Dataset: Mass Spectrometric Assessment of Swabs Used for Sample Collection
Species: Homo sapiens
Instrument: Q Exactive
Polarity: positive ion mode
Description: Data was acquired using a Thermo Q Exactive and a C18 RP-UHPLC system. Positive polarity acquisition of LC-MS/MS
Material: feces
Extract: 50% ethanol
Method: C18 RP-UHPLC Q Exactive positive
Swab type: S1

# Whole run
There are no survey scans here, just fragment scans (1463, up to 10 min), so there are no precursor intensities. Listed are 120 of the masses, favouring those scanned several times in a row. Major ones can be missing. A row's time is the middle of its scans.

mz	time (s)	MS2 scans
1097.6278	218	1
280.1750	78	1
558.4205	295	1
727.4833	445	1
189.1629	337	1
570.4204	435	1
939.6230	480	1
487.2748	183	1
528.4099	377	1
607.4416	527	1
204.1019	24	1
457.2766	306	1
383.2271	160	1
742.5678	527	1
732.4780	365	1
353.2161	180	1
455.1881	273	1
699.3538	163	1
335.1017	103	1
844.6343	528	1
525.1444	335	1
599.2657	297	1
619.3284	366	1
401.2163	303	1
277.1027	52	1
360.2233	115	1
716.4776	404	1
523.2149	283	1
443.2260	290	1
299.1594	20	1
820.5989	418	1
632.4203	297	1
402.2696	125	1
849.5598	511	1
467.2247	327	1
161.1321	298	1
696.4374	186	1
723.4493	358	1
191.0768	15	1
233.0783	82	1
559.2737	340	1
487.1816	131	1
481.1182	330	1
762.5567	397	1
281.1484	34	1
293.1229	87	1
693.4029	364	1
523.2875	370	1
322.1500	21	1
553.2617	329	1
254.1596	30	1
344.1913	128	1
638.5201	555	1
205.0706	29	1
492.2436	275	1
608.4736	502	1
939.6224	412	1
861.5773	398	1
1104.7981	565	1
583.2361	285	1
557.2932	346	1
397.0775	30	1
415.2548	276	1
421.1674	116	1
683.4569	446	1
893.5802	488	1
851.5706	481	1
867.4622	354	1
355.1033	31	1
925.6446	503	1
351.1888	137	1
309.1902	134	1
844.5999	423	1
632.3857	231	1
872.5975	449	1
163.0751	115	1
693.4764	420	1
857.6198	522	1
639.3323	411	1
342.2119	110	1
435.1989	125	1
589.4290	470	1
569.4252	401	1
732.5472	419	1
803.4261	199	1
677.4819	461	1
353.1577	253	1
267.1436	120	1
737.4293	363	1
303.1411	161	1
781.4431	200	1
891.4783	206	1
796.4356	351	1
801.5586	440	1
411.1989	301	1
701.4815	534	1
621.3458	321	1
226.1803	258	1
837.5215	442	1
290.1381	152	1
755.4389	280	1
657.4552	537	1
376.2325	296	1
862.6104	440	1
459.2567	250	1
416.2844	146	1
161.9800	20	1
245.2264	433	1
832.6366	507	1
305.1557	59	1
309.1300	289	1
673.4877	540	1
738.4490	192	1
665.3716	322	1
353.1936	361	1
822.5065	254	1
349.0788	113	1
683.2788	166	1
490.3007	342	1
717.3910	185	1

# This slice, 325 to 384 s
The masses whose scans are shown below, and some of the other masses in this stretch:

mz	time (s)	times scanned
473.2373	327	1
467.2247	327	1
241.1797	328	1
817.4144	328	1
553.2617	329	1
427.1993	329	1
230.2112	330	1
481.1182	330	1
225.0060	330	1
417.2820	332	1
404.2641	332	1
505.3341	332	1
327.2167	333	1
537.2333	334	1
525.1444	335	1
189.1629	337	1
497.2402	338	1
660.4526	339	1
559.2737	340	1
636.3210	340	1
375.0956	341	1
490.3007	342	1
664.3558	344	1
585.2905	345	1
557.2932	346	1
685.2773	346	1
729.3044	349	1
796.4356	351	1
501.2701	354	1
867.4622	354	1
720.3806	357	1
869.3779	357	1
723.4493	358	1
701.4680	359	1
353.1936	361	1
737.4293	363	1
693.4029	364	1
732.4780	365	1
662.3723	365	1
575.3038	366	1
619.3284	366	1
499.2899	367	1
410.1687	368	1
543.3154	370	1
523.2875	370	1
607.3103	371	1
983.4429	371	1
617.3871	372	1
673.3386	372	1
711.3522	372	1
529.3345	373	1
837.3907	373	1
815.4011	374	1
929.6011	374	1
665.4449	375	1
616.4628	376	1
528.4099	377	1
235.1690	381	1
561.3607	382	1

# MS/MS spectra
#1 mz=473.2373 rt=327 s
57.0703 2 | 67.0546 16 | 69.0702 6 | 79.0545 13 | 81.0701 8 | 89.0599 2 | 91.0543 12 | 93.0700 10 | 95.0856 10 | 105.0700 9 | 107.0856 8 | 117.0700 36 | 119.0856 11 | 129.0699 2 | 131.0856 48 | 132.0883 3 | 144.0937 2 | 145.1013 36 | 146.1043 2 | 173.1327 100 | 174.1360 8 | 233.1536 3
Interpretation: Peaks explained: 173.1327 C13H17+, 145.1013 C11H13+, 131.0856 C10H11+, 117.0700 C9H9+. Composition C23H37O10+; not identified further. (p = 0.99)

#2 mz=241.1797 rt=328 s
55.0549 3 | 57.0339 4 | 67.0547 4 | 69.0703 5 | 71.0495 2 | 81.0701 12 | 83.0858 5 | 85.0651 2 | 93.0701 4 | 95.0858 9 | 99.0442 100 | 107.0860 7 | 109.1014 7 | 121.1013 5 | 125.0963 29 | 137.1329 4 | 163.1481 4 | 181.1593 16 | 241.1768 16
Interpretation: Assigned ions: 181.1593 C12H21O+, 125.0963 C8H13O+, 99.0442 C5H7O2+. Composition C14H25O3+; not identified further. (p = 0.99)

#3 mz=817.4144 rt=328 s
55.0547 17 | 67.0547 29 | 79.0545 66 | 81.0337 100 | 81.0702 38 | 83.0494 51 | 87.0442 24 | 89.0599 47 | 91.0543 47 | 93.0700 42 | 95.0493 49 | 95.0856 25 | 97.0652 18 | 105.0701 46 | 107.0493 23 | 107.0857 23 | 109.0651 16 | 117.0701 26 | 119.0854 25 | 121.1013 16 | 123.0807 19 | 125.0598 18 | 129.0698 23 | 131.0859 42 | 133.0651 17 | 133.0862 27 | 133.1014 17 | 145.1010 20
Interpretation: Low-mass fragments fit 95.0493 C6H7O+, 89.0599 C4H9O2+, 83.0494 C5H7O+, 81.0337 C5H5O+, 79.0545 C6H7+. Possible markers: 89.0599 (polyethylene glycol unit). No confident formula. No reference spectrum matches.

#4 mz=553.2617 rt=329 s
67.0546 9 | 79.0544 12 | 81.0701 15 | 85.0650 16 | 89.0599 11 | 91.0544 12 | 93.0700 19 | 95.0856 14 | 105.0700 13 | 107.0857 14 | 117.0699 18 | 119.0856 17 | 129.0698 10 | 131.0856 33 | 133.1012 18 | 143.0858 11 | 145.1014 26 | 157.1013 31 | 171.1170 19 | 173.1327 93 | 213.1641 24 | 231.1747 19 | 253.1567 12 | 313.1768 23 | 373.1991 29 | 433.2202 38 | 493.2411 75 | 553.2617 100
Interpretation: Peaks explained: 493.2411 C24H38NaO9+, 433.2202 C22H34NaO7+, 173.1327 C13H17+. Likely formula C26H42O11 ([M+Na]+, ion C26H42NaO11+). (p = 0.93)

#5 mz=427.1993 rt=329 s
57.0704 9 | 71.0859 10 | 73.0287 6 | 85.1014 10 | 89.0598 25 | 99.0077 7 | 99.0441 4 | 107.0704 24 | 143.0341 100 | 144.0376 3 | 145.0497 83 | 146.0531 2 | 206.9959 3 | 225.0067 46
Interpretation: Assigned product ions: 225.0067 C6H9O7S+, 145.0497 C6H9O4+, 143.0341 C6H7O4+, 89.0598 C4H9O2+. Likely formula C18H34O9S ([M+H]+, ion C18H35O9S+). (p = 0.97). Class: Fatty Acyls.
Candidates for C18H34O9S [M+H]+, with the chance of each:
CCCCCCCCCCOCCOCCOC(=O)CC(C(=O)O)S(=O)(=O)O (in silico), p=9%
CCCCCCCCCCOCCOCCOC(=O)C(CC(=O)O)S(=O)(=O)O (in silico), p=7%
not listed, p=84%

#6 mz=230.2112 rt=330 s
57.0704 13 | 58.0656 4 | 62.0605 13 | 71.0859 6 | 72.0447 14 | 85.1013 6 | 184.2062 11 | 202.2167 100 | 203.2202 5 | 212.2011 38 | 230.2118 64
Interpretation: Fragments: 212.2011 C13H26NO+, 202.2167 C12H28NO+. Likely formula C13H27NO2 ([M+H]+, ion C13H28NO2+). (p = 0.95)

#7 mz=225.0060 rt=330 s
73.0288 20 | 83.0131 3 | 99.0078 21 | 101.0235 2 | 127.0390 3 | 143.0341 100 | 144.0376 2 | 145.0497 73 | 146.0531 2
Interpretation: Peaks explained: 145.0497 C6H9O4+, 143.0341 C6H7O4+, 99.0078 C4H3O3+, 73.0288 C3H5O2+. Best ion formula, uncertain: C6H9O7S+. (p = 0.50)

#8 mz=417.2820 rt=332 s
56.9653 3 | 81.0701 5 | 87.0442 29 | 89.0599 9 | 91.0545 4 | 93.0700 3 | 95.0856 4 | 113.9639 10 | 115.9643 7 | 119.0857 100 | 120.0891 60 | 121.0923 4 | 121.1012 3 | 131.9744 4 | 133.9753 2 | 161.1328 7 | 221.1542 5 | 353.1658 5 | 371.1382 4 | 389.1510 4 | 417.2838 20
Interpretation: Likely formula C20H42O7 ([M+Na]+, ion C20H42NaO7+). (p = 0.91) Class: Organooxygen compounds. Another ion of the same compound would help confirm this.

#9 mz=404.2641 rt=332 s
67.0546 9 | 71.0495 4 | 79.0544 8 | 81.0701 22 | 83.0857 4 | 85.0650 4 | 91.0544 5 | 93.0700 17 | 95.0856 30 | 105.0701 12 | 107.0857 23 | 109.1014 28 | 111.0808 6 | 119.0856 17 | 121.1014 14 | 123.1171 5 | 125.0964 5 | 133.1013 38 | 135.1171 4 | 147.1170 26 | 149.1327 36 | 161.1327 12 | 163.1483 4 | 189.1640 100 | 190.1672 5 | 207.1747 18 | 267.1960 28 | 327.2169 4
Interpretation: Fragments: 189.1640 C14H21+, 149.1327 C11H17+, 109.1014 C8H13+, 95.0856 C7H11+. Likely formula C20H34O7 ([M+NH4]+, ion C20H38NO7+). (p = 0.99)

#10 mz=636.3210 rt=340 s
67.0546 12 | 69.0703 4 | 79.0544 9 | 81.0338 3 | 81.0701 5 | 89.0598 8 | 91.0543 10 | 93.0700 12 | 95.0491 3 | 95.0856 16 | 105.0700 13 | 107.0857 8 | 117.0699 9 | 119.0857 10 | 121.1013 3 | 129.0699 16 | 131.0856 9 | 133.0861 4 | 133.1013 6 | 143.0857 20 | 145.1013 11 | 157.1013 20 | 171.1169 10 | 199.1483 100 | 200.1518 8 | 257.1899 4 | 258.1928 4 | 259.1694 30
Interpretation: Tentative formulas, best first: C29H50NO14+ 0.63. If right, neutral C29H46O14, [M+NH4]+. If C29H50NO14+: assigned product ions: 259.1694 C17H23O2+, 199.1483 C15H19+. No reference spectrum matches.

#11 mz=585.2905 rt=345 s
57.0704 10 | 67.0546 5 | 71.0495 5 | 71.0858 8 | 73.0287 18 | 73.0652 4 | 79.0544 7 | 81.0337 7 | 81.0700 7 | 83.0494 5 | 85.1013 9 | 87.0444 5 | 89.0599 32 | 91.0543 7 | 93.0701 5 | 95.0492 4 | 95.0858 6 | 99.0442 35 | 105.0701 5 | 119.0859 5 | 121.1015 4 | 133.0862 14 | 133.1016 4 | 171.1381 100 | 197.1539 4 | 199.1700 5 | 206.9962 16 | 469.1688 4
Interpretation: Assigned product ions: 171.1381 C10H19O2+, 99.0442 C5H7O2+, 89.0599 C4H9O2+, 73.0287 C3H5O2+. Best ion formula, uncertain: C29H45O12+. (p = 0.87)

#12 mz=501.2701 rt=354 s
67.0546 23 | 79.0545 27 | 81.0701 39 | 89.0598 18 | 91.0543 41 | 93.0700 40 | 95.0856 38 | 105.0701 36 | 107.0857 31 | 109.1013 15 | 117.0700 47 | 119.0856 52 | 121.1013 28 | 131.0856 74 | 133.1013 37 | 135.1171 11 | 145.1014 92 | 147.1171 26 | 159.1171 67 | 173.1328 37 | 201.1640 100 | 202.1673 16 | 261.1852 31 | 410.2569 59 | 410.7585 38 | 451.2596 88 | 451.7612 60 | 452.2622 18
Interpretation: Assigned product ions: 201.1640 C15H21+, 159.1171 C12H15+, 145.1014 C11H13+, 131.0856 C10H11+. Best ion formula, uncertain: C25H41O10+. (p = 0.59)

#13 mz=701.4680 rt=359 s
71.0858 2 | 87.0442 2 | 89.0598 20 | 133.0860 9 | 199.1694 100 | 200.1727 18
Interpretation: Fragment formulas: 199.1694 C12H23O2+, 89.0598 C4H9O2+. [M+H]+ of C34H68O14, probably CCCCCCCCCC(=O)OCCOCCOCCOCCOCCOCCOCCOCCOCCOCCOCCOCCO. (p = 0.75). Class: Fatty Acyls.
Candidates for C34H68O14 [M+H]+, with the chance of each:
CCCCCCCCCC(=O)OCCOCCOCCOCCOCCOCCOCCOCCOCCOCCOCCOCCO, p=75%
not listed, p=25%

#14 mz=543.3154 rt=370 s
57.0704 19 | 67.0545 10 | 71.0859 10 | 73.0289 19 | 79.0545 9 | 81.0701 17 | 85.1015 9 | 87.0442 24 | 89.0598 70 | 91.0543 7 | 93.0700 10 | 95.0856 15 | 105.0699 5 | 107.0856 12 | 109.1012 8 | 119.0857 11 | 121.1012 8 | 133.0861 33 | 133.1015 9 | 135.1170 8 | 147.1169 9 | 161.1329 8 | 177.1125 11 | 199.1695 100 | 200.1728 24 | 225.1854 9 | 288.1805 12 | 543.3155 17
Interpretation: Low-mass fragments fit 89.0598 C4H9O2+, 87.0442 C4H7O2+, 81.0701 C6H9+, 73.0289 C3H5O2+, 57.0704 C4H9+. Possible markers: 89.0598 (polyethylene glycol unit). Tentative formulas, best first: C28H47O10+ 0.80. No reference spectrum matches.

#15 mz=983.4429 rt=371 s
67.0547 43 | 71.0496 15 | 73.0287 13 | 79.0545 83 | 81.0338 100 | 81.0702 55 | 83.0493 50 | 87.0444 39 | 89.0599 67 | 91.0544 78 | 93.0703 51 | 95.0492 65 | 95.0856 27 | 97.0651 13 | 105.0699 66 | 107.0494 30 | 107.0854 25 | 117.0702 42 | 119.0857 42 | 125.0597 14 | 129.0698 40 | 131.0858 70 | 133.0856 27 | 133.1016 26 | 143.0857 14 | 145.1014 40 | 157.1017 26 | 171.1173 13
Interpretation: Low-mass fragments fit 131.0858 C10H11+, 91.0544 C7H7+, 89.0599 C4H9O2+, 81.0338 C5H5O+, 79.0545 C6H7+. Possible markers: 91.0544 (benzyl or tropylium), 89.0599 (polyethylene glycol unit). No confident formula. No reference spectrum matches.

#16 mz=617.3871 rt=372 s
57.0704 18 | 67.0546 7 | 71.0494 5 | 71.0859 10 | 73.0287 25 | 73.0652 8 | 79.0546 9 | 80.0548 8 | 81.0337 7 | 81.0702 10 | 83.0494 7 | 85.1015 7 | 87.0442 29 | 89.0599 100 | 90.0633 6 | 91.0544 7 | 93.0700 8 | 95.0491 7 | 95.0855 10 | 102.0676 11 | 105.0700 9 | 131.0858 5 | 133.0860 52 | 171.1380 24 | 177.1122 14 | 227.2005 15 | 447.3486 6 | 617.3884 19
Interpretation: Low-mass fragments fit 171.1380 C10H19O2+, 89.0599 C4H9O2+, 87.0442 C4H7O2+, 73.0287 C3H5O2+, 57.0704 C4H9+. Possible markers: 89.0599 (polyethylene glycol unit). Tentative formulas, best first: C32H57O11+ 0.21. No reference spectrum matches.

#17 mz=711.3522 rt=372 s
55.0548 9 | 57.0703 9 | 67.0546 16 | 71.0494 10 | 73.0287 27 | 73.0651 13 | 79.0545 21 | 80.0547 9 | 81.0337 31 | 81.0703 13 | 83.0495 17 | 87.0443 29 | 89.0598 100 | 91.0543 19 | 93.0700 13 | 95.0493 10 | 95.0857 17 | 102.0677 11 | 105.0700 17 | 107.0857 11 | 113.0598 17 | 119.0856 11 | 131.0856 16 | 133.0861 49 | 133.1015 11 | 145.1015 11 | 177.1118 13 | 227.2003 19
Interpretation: Low-mass fragments fit 89.0598 C4H9O2+, 87.0443 C4H7O2+, 81.0337 C5H5O+, 79.0545 C6H7+, 73.0287 C3H5O2+. Possible markers: 89.0598 (polyethylene glycol unit). Tentative formulas, best first: C43H51O9+ 0.49. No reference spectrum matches.

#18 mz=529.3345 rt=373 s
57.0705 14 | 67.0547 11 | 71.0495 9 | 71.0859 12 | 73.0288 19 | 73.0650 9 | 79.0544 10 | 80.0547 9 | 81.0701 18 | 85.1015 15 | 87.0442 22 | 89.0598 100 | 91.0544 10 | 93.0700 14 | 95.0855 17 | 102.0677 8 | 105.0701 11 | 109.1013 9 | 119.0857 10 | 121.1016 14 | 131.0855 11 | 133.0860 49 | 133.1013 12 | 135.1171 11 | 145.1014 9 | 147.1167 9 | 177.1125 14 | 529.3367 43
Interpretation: Low-mass fragments fit 95.0855 C7H11+, 89.0598 C4H9O2+, 87.0442 C4H7O2+, 81.0701 C6H9+, 73.0288 C3H5O2+. Possible markers: 89.0598 (polyethylene glycol unit). Tentative formulas, best first: C26H50NaO9+ 0.09. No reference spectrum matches.

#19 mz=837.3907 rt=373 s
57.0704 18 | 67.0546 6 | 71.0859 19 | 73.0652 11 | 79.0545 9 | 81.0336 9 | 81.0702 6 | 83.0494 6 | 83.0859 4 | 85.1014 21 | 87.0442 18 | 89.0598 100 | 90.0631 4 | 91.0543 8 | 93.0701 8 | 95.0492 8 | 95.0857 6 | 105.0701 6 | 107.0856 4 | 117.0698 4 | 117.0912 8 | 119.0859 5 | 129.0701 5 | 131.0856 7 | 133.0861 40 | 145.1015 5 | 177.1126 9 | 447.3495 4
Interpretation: Low-mass fragments fit 89.0598 C4H9O2+, 87.0442 C4H7O2+, 85.1014 C6H13+, 71.0859 C5H11+, 57.0704 C4H9+. Possible markers: 89.0598 (polyethylene glycol unit). No confident formula. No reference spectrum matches.

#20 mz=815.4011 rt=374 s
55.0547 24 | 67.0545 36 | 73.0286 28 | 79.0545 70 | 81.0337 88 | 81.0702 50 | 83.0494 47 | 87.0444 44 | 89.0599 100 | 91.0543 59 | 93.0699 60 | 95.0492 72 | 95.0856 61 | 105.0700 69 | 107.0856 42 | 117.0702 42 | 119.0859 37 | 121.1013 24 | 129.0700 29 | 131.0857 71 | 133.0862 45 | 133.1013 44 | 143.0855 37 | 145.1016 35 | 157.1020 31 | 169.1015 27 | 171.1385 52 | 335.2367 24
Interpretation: Low-mass fragments fit 131.0857 C10H11+, 95.0492 C6H7O+, 89.0599 C4H9O2+, 81.0337 C5H5O+, 79.0545 C6H7+. Possible markers: 89.0599 (polyethylene glycol unit). No confident formula. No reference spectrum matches.

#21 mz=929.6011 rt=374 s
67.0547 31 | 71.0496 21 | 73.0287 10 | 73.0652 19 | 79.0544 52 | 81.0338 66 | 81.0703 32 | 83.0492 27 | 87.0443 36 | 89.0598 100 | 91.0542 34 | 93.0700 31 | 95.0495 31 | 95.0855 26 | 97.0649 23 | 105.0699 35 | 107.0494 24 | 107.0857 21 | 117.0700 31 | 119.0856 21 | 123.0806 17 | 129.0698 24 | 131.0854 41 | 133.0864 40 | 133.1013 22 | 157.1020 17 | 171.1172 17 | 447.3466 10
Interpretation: Likely formula C44H90O18 ([M+Na]+, ion C44H90NaO18+). Another ion of the same compound would help confirm this. (p = 0.76)

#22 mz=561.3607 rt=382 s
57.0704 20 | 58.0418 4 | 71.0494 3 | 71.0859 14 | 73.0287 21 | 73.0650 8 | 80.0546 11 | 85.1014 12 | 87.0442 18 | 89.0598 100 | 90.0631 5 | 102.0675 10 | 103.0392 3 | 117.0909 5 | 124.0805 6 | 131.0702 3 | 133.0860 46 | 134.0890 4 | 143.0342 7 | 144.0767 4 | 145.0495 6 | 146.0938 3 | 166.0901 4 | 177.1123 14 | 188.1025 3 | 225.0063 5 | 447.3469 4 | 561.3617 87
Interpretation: Low-mass fragments fit 89.0598 C4H9O2+, 87.0442 C4H7O2+, 73.0287 C3H5O2+, 71.0859 C5H11+, 57.0704 C4H9+. Possible markers: 89.0598 (polyethylene glycol unit). Tentative formulas, best first: C29H53O10+ 0.12. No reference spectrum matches.

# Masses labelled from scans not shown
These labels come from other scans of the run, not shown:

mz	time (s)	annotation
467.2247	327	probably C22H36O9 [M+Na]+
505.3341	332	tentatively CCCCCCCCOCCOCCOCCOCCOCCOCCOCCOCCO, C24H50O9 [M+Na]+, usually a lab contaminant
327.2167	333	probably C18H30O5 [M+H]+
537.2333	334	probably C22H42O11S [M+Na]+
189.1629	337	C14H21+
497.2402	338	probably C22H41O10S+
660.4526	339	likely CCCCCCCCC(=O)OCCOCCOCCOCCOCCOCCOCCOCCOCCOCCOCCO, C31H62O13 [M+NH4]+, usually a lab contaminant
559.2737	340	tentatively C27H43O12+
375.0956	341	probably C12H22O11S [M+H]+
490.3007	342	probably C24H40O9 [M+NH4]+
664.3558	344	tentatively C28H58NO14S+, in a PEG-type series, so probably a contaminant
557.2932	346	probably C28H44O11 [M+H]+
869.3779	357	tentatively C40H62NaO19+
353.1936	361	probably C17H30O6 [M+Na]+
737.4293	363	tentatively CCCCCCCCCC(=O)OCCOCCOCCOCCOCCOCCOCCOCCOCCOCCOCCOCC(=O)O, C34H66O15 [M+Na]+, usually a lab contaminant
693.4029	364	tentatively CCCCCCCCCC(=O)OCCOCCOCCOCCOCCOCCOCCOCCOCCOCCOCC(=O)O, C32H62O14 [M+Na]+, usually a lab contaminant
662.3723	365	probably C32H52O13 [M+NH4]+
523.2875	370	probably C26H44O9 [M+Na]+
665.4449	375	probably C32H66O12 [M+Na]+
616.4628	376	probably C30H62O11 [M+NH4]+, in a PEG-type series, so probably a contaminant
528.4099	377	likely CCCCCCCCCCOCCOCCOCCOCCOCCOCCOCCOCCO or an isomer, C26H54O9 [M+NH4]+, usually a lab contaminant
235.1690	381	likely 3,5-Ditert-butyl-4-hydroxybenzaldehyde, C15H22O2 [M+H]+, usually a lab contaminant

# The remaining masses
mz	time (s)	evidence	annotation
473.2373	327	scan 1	C23H37O10+
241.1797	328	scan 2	C14H25O3+
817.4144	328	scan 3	unknown
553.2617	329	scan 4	probably C26H42O11 [M+Na]+
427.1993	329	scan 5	probably C18H34O9S [M+H]+
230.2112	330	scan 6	probably C13H27NO2 [M+H]+
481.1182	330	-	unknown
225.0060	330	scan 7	tentatively C6H9O7S+
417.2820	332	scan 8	probably C20H42O7 [M+Na]+
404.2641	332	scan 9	probably C20H34O7 [M+NH4]+
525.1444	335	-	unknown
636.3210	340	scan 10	unknown
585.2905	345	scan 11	tentatively C29H45O12+
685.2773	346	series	probably a PEG-type polymer or detergent, in a series 44.026 Da apart in neutral mass
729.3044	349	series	probably a PEG-type polymer or detergent, in a series 44.026 Da apart in neutral mass
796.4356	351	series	probably a PEG-type polymer or detergent, in a series 44.026 Da apart in neutral mass
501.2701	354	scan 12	tentatively C25H41O10+
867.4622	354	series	probably a PEG-type polymer or detergent, in a series 44.026 Da apart in neutral mass
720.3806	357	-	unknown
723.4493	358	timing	probably [M+Na]+ of the molecule that gives 701.4680 (C34H68O14), usually a lab contaminant
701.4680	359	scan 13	likely CCCCCCCCCC(=O)OCCOCCOCCOCCOCCOCCOCCOCCOCCOCCOCCOCCO, C34H68O14 [M+H]+, usually a lab contaminant
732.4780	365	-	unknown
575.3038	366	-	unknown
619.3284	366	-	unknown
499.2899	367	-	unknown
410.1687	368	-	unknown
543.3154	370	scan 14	unknown
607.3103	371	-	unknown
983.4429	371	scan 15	unknown
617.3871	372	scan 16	unknown
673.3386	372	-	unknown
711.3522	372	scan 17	unknown
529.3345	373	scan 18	unknown
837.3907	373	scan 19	unknown
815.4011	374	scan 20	unknown
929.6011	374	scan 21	probably C44H90O18 [M+Na]+
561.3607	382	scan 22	unknown

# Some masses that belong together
- At 359 s, 2 masses probably come from one molecule, likely CCCCCCCCCC(=O)OCCOCCOCCOCCOCCOCCOCCOCCOCCOCCOCCOCCO (C34H68O14), usually a lab contaminant: 701.4680 [M+H]+ and 723.4493 [M+Na]+.